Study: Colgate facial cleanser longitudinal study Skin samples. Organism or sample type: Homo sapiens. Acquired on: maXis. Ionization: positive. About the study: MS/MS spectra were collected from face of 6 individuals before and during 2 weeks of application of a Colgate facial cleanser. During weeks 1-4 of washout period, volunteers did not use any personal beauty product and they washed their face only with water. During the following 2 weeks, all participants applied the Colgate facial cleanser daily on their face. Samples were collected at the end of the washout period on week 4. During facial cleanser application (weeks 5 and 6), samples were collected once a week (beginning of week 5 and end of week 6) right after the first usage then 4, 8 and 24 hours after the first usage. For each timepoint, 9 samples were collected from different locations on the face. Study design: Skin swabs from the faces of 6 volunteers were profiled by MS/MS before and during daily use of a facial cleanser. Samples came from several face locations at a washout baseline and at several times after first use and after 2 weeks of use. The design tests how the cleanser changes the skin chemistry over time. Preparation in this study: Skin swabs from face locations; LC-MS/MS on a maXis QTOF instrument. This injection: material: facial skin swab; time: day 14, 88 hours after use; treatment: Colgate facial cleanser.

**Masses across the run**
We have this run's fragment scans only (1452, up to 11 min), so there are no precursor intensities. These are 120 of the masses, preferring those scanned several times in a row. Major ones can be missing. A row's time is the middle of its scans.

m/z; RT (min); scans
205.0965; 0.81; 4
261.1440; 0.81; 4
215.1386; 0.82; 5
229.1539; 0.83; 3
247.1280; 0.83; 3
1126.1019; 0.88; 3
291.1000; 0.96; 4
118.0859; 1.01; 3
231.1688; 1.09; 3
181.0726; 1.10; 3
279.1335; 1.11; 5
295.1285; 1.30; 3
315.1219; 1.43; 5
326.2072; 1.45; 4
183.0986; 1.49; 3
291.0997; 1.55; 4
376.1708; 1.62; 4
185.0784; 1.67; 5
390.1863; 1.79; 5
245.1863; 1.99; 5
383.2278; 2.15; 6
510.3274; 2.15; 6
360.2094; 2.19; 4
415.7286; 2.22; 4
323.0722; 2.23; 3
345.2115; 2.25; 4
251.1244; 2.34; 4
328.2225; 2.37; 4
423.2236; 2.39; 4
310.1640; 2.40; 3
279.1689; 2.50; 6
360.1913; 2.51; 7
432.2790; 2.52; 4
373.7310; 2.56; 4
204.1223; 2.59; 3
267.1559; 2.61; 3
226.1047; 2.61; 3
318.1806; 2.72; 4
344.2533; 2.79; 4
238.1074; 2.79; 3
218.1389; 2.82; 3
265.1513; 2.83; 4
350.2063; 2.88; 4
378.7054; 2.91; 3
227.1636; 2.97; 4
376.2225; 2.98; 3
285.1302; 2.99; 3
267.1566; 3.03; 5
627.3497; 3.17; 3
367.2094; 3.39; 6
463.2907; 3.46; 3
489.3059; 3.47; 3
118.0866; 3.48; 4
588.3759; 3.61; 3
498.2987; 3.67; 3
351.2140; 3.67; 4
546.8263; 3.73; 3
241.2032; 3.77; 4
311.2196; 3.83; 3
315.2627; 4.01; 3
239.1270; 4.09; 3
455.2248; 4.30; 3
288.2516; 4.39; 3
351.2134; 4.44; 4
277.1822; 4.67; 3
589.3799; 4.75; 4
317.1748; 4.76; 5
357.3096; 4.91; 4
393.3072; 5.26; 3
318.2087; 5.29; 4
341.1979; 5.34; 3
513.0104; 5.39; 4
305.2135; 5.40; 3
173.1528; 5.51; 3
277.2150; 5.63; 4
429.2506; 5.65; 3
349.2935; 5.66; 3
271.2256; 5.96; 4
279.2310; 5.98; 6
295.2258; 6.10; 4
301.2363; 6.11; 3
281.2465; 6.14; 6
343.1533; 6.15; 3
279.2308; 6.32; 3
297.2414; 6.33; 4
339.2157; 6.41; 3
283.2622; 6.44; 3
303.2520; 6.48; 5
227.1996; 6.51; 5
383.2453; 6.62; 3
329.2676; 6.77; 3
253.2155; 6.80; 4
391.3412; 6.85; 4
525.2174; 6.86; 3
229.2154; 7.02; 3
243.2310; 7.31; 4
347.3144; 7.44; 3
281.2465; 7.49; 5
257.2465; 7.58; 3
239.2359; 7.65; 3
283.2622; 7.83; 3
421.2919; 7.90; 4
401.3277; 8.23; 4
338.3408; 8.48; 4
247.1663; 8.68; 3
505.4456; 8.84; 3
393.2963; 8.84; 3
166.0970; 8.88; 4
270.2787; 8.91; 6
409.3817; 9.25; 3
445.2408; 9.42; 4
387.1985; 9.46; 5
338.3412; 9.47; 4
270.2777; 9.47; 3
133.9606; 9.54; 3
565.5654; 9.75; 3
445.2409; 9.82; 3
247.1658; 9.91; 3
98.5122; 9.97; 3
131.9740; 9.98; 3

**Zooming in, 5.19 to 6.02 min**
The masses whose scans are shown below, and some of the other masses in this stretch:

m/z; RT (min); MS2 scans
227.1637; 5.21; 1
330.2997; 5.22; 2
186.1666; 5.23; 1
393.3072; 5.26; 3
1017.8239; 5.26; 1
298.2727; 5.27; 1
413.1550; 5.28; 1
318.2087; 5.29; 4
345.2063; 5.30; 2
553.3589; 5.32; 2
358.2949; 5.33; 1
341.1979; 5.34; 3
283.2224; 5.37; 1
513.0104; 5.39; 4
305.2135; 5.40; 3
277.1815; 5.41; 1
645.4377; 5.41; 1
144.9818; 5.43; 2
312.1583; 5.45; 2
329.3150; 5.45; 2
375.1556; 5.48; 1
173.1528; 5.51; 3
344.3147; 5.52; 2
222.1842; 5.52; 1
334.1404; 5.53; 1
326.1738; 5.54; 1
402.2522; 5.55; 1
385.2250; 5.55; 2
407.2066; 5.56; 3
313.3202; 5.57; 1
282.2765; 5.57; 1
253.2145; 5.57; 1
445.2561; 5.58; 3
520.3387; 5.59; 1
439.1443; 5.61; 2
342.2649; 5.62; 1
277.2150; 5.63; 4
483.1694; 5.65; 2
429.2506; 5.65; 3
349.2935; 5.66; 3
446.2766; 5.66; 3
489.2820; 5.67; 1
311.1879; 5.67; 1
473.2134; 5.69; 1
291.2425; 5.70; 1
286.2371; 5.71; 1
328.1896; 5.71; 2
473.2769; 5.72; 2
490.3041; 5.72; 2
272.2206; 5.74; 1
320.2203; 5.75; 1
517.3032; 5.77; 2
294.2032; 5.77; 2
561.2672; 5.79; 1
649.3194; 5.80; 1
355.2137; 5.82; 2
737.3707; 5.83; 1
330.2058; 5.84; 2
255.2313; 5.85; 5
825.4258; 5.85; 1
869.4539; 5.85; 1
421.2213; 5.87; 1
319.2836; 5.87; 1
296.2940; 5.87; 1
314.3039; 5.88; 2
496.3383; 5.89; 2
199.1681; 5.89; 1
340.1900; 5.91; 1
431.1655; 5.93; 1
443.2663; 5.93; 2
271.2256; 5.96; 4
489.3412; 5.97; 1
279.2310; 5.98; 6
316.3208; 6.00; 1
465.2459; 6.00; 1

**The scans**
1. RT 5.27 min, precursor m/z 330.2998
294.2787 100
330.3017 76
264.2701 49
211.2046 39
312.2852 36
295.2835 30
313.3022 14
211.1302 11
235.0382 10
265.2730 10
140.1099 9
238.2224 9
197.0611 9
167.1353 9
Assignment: Peaks explained: 294.2787 C19H36NO+, 264.2701 C18H34N+, 211.2046 C14H27O+. Ion formula C19H40NO3+; adduct and structure open. (p = 0.96)

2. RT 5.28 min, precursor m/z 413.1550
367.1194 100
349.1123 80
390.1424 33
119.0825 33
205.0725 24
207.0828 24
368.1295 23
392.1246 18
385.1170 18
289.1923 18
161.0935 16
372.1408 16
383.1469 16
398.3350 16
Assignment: Neutral losses: CH2O to 383.1469.

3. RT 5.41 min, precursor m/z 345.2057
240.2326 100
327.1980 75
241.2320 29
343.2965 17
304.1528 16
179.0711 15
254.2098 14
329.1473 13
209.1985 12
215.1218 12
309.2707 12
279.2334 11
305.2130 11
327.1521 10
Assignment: Tentative composition C21H29O4+. Some main peaks are unassigned, so the spectrum may be mixed.

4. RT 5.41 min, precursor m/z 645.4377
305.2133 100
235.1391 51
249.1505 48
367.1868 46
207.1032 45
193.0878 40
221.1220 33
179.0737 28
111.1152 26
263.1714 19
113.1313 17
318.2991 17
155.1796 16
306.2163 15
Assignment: Assigned product ions: 305.2133 C16H33O3S+, 249.1505 C12H25O3S+, 221.1220 C10H21O3S+, 207.1032 C9H19O3S+, 193.0878 C8H17O3S+, 179.0737 C7H15O3S+. Ion formula C32H69O8S2+; adduct and structure open. (p = 0.95)

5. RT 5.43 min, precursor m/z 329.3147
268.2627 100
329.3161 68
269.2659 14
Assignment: Likely formula C19H40N2O2 ([M+H]+, ion C19H41N2O2+). (p = 0.96).
Ranked candidates for C19H40N2O2 [M+H]+:
  0.46 N,N-dimethyl-3-(tetradecanoylamino)propan-1-amine oxide, CCCCCCCCCCCCCC(=O)NCCC[N+](C)(C)[O-]
  0.54 not listed

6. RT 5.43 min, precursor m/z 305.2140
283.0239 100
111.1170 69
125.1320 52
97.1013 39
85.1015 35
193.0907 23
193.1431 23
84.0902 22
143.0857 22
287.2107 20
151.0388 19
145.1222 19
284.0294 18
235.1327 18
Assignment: Tentative composition C16H33O3S+. This scan alone may not settle the call.

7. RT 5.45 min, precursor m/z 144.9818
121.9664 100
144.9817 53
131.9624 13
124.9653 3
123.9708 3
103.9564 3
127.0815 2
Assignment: Likely inorganic or metal-containing ion. (p = 0.80)

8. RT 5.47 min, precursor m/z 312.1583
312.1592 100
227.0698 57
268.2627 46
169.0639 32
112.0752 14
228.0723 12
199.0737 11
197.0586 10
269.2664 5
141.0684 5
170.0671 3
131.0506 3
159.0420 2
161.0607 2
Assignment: Assigned product ions: 227.0698 C14H11O3+, 169.0639 C12H9O+, 112.0752 C6H10NO+. Tentatively Piperettine, O=C(C=CC=CC=Cc1ccc2c(c1)OCO2)N1CCCCC1 (C19H21NO3, [M+H]+). (p = 0.68). Class: Benzodioxoles.
Ranked candidates for C19H21NO3 [M+H]+:
  0.68 Piperettine, O=C(C=CC=CC=Cc1ccc2c(c1)OCO2)N1CCCCC1
  0.32 not listed

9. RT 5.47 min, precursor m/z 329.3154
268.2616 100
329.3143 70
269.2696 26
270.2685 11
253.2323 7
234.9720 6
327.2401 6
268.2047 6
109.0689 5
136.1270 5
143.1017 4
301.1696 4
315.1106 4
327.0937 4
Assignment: Likely formula C19H40N2O2 ([M+H]+, ion C19H41N2O2+). This scan alone may not settle the call. (p = 0.90).
Ranked candidates for C19H40N2O2 [M+H]+:
  0.42 N,N-dimethyl-3-(tetradecanoylamino)propan-1-amine oxide, CCCCCCCCCCCCCC(=O)NCCC[N+](C)(C)[O-]
  0.58 not listed

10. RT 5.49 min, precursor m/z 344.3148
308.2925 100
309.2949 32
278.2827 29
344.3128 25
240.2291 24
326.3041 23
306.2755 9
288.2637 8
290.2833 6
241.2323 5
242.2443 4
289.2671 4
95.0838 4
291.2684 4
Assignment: Fragment formulas: 326.3041 C20H40NO2+, 308.2925 C20H38NO+, 290.2833 C20H36N+, 278.2827 C19H36N+. Likely formula C20H41NO3 ([M+H]+, ion C20H42NO3+). (p = 0.97)

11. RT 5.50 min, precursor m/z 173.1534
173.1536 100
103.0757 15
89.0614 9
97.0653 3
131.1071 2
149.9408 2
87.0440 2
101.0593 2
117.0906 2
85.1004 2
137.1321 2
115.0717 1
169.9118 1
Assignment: Assigned ions: 131.1071 C7H15O2+, 117.0906 C6H13O2+, 103.0757 C5H11O2+, 101.0593 C5H9O2+, 87.0440 C4H7O2+, 85.1004 C6H13+. Likely formula C10H20O2 ([M+H]+, ion C10H21O2+). (p = 0.90). Class: Fatty Acyls.
Ranked candidates for C10H20O2 [M+H]+:
  0.16 Capric acid, CCCCCCCCCC(=O)O
  0.15 Methyl nonanoate, CCCCCCCCC(=O)OC
  0.69 not listed

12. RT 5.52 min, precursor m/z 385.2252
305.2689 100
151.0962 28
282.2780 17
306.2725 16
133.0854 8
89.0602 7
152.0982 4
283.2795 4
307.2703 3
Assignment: Fragment formulas: 305.2689 C17H37O4+, 151.0962 C6H15O4+, 133.0854 C6H13O3+, 89.0602 C4H9O2+. Tentatively 2-[2-(2-undecoxyethoxy)ethoxy]ethyl hydrogen sulfate, CCCCCCCCCCCOCCOCCOCCOS(=O)(=O)O or a related isomer (C17H36O7S, [M+H]+). (p = 0.62)

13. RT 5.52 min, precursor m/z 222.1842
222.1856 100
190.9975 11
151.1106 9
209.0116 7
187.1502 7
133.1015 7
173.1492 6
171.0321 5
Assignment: Peaks explained: 151.1106 C10H15O+, 133.1015 C10H13+. Tentative composition C14H24NO+.

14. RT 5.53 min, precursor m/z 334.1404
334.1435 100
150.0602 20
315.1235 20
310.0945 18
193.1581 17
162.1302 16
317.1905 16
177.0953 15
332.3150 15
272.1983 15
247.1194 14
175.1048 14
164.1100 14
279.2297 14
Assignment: Elutes with scan 8, and together they fit one molecule, C19H21NO3, as [M+H]+ there and [M+Na]+ here. So this ion is probably C19H21NNaO3+.

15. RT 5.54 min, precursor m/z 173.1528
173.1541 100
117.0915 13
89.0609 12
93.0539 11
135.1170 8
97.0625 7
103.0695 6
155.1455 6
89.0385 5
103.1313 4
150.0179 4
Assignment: Likely formula C10H20O2 ([M+H]+, ion C10H21O2+).

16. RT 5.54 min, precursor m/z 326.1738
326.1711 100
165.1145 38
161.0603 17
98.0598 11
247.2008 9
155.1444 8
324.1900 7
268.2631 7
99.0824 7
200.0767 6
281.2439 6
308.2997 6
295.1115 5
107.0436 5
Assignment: Tentative formulas, best first: C20H24NO3+, score 0.19.

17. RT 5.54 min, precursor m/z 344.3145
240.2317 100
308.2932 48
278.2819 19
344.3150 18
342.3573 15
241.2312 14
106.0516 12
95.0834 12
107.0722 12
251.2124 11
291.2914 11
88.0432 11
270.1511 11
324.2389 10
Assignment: Assigned product ions: 308.2932 C20H38NO+, 278.2819 C19H36N+, 240.2317 C15H30NO+. Tentative composition C20H42NO3+. (p = 0.89)

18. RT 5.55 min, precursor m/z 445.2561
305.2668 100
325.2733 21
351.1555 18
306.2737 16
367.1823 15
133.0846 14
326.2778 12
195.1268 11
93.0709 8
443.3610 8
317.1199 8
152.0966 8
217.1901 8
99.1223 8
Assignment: Fragments with one fitting formula: 93.0709 C7H9+.

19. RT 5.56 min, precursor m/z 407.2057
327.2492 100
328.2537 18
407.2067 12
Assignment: Elutes with scan 12, and the two masses fit one molecule, C17H36O7S, as [M+H]+ there and [M+Na]+ here. So this ion is probably C17H36NaO7S+.
Ranked candidates for C17H36O7S [M+Na]+:
  0.45 2-[2-(2-undecoxyethoxy)ethoxy]ethyl hydrogen sulfate, CCCCCCCCCCCOCCOCCOCCOS(=O)(=O)O
  0.55 not listed

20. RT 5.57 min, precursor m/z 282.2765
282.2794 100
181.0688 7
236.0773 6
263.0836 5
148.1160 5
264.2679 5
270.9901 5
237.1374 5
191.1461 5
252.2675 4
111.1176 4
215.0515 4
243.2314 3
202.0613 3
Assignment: Ion formula C18H36NO+; adduct and structure open. This scan alone may not settle the call.

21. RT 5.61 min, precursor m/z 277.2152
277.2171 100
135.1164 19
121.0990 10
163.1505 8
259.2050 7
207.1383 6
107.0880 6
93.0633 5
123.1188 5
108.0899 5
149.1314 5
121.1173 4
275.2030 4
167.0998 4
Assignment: Peaks explained: 259.2050 C18H27O+, 207.1383 C13H19O2+, 135.1164 C10H15+. Ion formula C18H29O2+; adduct and structure open.

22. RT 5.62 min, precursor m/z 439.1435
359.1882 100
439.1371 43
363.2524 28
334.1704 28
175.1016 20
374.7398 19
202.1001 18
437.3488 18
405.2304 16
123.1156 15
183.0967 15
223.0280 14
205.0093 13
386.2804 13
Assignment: Neutral losses: SO3 to 359.1882.

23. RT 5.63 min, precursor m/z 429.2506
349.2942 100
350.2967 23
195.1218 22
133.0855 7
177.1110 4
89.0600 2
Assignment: Assigned product ions: 349.2942 C19H41O5+, 195.1218 C8H19O5+, 133.0855 C6H13O3+. Tentatively CCCCCCCCCCCOCCOCCOCCOCCOS(=O)(=O)O or a related isomer (C19H40O8S, [M+H]+). (p = 0.54) Class: Organic sulfuric acids and derivatives.

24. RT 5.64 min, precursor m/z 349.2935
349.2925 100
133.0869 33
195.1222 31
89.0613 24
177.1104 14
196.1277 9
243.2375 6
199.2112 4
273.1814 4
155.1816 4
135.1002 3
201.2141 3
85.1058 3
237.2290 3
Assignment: Likely formula C19H40O5 ([M+H]+, ion C19H41O5+). This scan alone may not settle the call. (p = 0.90).
Ranked candidates for C19H40O5 [M+H]+:
  0.31 2-[2-[2-(2-undecoxyethoxy)ethoxy]ethoxy]ethanol, CCCCCCCCCCCOCCOCCOCCOCCO
  0.05 2-[2-[2-[2-(2-methyldecoxy)ethoxy]ethoxy]ethoxy]ethanol, CCCCCCCCC(C)COCCOCCOCCOCCO
  0.04 2-[2-[2-(2-undecan-5-yloxyethoxy)ethoxy]ethoxy]ethanol, CCCCCCC(CCCC)OCCOCCOCCOCCO
  0.04 2-[2-[2-[2-(3-methyldecoxy)ethoxy]ethoxy]ethoxy]ethanol, CCCCCCCC(C)CCOCCOCCOCCOCCO
  0.56 not listed

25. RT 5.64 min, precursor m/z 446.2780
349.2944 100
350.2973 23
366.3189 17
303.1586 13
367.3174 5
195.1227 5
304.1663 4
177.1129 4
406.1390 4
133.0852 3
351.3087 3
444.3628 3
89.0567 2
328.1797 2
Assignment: Elutes with scan 23, and together they fit one molecule, C19H40O8S, as [M+H]+ there and [M+NH4]+ here. That would make the ion C19H44NO8S+.

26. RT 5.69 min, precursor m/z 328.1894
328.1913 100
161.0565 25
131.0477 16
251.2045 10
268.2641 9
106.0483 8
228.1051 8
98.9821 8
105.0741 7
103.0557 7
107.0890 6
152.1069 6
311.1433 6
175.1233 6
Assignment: Fragment formulas: 152.1069 C9H14NO+, 131.0477 C9H7O+. Tentative composition C20H26NO3+.

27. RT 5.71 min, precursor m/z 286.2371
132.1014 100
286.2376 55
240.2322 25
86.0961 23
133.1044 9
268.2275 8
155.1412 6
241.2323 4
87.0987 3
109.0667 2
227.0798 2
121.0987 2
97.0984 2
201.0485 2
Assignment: Tentative composition C16H32NO3+. This ion alone may not settle the call. (p = 0.73)

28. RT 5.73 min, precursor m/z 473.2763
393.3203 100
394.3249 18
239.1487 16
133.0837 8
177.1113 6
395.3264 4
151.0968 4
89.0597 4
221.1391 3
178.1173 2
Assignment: Peaks explained: 393.3203 C21H45O6+, 239.1487 C10H23O6+, 177.1113 C8H17O4+. Likely formula C21H44O9S ([M+H]+, ion C21H45O9S+). (p = 0.90). Class: Organic sulfuric acids and derivatives.
Ranked candidates for C21H44O9S [M+H]+:
  0.20 CCCCCCCCCCCOCCOCCOCCOCCOCCOS(=O)(=O)O (in silico)
  0.80 not listed

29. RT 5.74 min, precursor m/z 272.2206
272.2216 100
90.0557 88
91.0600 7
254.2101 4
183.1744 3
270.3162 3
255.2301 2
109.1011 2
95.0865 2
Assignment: Fragments: 254.2101 C15H28NO2+, 90.0557 C3H8NO2+. Tentatively N-Dodecanoyl-N-methylglycine, CCCCCCCCCCCC(=O)N(C)CC(=O)O or a related isomer (C15H29NO3, [M+H]+). (p = 0.66) Class: Carboxylic acids and derivatives.

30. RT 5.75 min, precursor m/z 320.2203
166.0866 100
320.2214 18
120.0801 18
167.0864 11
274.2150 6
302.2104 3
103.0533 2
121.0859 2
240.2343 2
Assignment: Neutral losses: H2O (water) to 302.2104, CH2O2 (formic acid (or H2O + CO)) to 274.2150. Characteristic ions: 120.0801 phenylalanine immonium. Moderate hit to Phe-C10:0, CCCCCCCCCC(=O)NC(Cc1ccccc1)C(=O)O; C19H29NO3 as [M+H]+. The formula is firmer than the structure.

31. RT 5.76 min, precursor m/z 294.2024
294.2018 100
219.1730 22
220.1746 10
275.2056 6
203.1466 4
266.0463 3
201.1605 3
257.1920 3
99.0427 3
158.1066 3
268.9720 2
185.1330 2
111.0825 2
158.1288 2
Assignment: Appears at about the same time as scan 29, and together they fit one molecule, C15H29NO3, as [M+H]+ there and [M+Na]+ here. The ion is then C15H29NNaO3+.
Ranked candidates for C15H29NO3 [M+Na]+:
  0.35 N-Dodecanoyl-N-methylglycine, CCCCCCCCCCCC(=O)N(C)CC(=O)O
  0.65 not listed

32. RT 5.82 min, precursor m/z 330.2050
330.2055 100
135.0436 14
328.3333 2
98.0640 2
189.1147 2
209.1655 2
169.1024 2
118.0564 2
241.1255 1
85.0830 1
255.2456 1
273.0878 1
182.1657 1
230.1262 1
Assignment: Tentative composition C20H28NO3+. (p = 0.74)

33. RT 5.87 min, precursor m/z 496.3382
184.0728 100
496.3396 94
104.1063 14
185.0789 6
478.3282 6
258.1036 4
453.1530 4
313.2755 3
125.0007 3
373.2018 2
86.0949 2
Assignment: Fragment formulas: 184.0728 C5H15NO4P+, 104.1063 C5H14NO+. Fragments are those of a lysophosphatidylcholine. Mass fits LPC 16:0, C24H50NO7P, as [M+H]+.

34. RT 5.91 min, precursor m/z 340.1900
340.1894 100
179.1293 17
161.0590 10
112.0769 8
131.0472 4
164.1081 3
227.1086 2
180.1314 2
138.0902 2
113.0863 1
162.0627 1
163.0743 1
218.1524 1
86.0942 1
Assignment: Ion formula C21H26NO3+; adduct and structure open. (p = 0.99) Class: Benzodioxoles.

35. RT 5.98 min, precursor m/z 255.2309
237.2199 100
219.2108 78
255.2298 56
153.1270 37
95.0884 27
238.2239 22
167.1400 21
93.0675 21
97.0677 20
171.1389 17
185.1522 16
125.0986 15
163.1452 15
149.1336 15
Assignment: Fragments: 237.2199 C16H29O+, 219.2108 C16H27+, 171.1389 C10H19O2+, 153.1270 C10H17O+. Ion formula C16H31O2+; adduct and structure open. (p = 1.00).
Ranked candidates for C16H30O2 [M+H]+:
  0.14 5-hexadecanolide, CCCCCCCCCCCC1CCCC(=O)O1
  0.86 not listed

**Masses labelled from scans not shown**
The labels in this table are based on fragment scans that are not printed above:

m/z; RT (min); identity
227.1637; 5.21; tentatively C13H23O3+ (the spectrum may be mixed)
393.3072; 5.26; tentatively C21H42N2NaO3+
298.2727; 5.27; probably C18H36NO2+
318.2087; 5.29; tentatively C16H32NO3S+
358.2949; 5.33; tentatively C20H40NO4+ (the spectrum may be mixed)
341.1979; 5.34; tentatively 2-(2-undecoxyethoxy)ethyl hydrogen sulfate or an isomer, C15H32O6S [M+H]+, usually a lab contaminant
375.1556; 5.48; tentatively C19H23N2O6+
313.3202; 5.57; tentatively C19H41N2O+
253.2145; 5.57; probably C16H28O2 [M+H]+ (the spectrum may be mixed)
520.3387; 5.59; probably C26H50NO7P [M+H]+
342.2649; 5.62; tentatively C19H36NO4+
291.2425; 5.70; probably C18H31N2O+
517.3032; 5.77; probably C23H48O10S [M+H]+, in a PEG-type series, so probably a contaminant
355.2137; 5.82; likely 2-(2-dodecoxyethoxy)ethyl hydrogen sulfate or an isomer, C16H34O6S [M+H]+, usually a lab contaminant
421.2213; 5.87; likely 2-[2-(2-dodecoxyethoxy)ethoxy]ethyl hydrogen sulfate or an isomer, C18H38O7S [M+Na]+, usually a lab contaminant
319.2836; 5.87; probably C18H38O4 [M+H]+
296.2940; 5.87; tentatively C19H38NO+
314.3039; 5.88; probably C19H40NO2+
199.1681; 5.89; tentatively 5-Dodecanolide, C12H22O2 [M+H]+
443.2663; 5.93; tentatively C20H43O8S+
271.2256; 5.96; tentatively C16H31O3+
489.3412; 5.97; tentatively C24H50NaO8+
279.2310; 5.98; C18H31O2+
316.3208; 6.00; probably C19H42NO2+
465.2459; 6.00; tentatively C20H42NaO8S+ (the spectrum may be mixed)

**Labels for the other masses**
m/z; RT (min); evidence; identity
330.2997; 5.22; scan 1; C19H40NO3+
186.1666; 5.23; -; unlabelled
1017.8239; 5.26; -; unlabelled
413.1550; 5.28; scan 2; unlabelled
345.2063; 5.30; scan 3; tentatively C21H29O4+ (the spectrum may be mixed)
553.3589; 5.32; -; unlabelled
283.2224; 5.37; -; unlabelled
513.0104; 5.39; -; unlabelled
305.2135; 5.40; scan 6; tentatively C16H33O3S+
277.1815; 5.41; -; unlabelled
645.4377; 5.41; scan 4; C32H69O8S2+
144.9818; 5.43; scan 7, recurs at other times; probably an inorganic or metal-containing ion (perhaps background, or a peak's tail)
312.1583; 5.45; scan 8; tentatively Piperettine, C19H21NO3 [M+H]+
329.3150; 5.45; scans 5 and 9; probably C19H40N2O2 [M+H]+
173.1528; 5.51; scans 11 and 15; probably C10H20O2 [M+H]+
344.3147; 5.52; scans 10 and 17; probably C20H41NO3 [M+H]+
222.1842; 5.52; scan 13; tentatively C14H24NO+
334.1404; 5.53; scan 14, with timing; probably [M+Na]+ of the molecule that gives 312.1583 (tentatively Piperettine)
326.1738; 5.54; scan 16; unlabelled
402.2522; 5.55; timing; probably [M+NH4]+ of the molecule that gives 385.2250 (C17H36O7S), usually a lab contaminant
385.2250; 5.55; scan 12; tentatively 2-[2-(2-undecoxyethoxy)ethoxy]ethyl hydrogen sulfate or an isomer, C17H36O7S [M+H]+, usually a lab contaminant
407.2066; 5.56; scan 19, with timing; probably [M+Na]+ of the molecule that gives 385.2250 (C17H36O7S), usually a lab contaminant
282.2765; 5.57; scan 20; probably C18H36NO+
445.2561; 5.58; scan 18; unlabelled
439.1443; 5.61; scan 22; unlabelled
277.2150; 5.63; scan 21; probably C18H29O2+
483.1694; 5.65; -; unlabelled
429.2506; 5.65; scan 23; tentatively CCCCCCCCCCCOCCOCCOCCOCCOS(=O)(=O)O or an isomer, C19H40O8S [M+H]+, usually a lab contaminant
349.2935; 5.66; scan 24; probably C19H40O5 [M+H]+
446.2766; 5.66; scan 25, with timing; probably [M+NH4]+ of the molecule that gives 429.2506 (tentatively CCCCCCCCCCCOCCOCCOCCOCCOS(=O)(=O)O or an isomer), usually a lab contaminant
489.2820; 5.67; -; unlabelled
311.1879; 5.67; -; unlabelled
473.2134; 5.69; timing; probably [M+2Na-H]+ of the molecule that gives 429.2506 (tentatively CCCCCCCCCCCOCCOCCOCCOCCOS(=O)(=O)O or an isomer), usually a lab contaminant
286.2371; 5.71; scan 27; tentatively C16H32NO3+
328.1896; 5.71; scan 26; tentatively C20H26NO3+
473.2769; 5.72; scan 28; probably C21H44O9S [M+H]+, in a PEG-type series, so probably a contaminant
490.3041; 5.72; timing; probably [M+NH4]+ of the molecule that gives 473.2769 (C21H44O9S), in a PEG-type series, so probably a contaminant
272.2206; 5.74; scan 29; tentatively N-Dodecanoyl-N-methylglycine or an isomer, C15H29NO3 [M+H]+, usually a lab contaminant
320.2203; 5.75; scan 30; tentatively Phe-C10:0 or an isomer, C19H29NO3 [M+H]+
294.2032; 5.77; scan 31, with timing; probably [M+Na]+ of the molecule that gives 272.2206 (tentatively N-Dodecanoyl-N-methylglycine or an isomer), usually a lab contaminant
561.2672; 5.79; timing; probably [M+2Na-H]+ of the molecule that gives 517.3032 (C23H48O10S), in a PEG-type series, so probably a contaminant
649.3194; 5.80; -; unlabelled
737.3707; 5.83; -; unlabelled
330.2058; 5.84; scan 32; tentatively C20H28NO3+
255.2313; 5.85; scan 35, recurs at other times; C16H31O2+ (perhaps background, or a peak's tail)
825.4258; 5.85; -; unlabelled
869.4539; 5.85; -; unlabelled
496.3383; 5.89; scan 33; LPC 16:0, C24H50NO7P [M+H]+
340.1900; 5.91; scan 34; C21H26NO3+
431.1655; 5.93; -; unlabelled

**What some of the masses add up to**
- At 5.45 min, 2 masses probably come from one molecule, tentatively Piperettine (C19H21NO3): 312.1583 [M+H]+ and 334.1404 [M+Na]+.
- At 5.55 min, 3 masses probably come from one molecule, tentatively 2-[2-(2-undecoxyethoxy)ethoxy]ethyl hydrogen sulfate or an isomer (C17H36O7S), usually a lab contaminant: 385.2250 [M+H]+, 407.2066 [M+Na]+ and 402.2522 [M+NH4]+.
- At 5.65 min, 3 masses probably come from one molecule, tentatively CCCCCCCCCCCOCCOCCOCCOCCOS(=O)(=O)O or an isomer (C19H40O8S), usually a lab contaminant: 429.2506 [M+H]+, 446.2766 [M+NH4]+ and 473.2134 [M+2Na-H]+.
- At 5.72 min, 2 masses probably come from one molecule, C21H44O9S, in a PEG-type series, so probably a contaminant: 473.2769 [M+H]+ and 490.3041 [M+NH4]+.
- At 5.74 min, 2 masses probably come from one molecule, tentatively N-Dodecanoyl-N-methylglycine or an isomer (C15H29NO3), usually a lab contaminant: 272.2206 [M+H]+ and 294.2032 [M+Na]+.
- At 5.77 min, 2 masses probably come from one molecule, C23H48O10S, in a PEG-type series, so probably a contaminant: 517.3032 [M+H]+ and 561.2672 [M+2Na-H]+.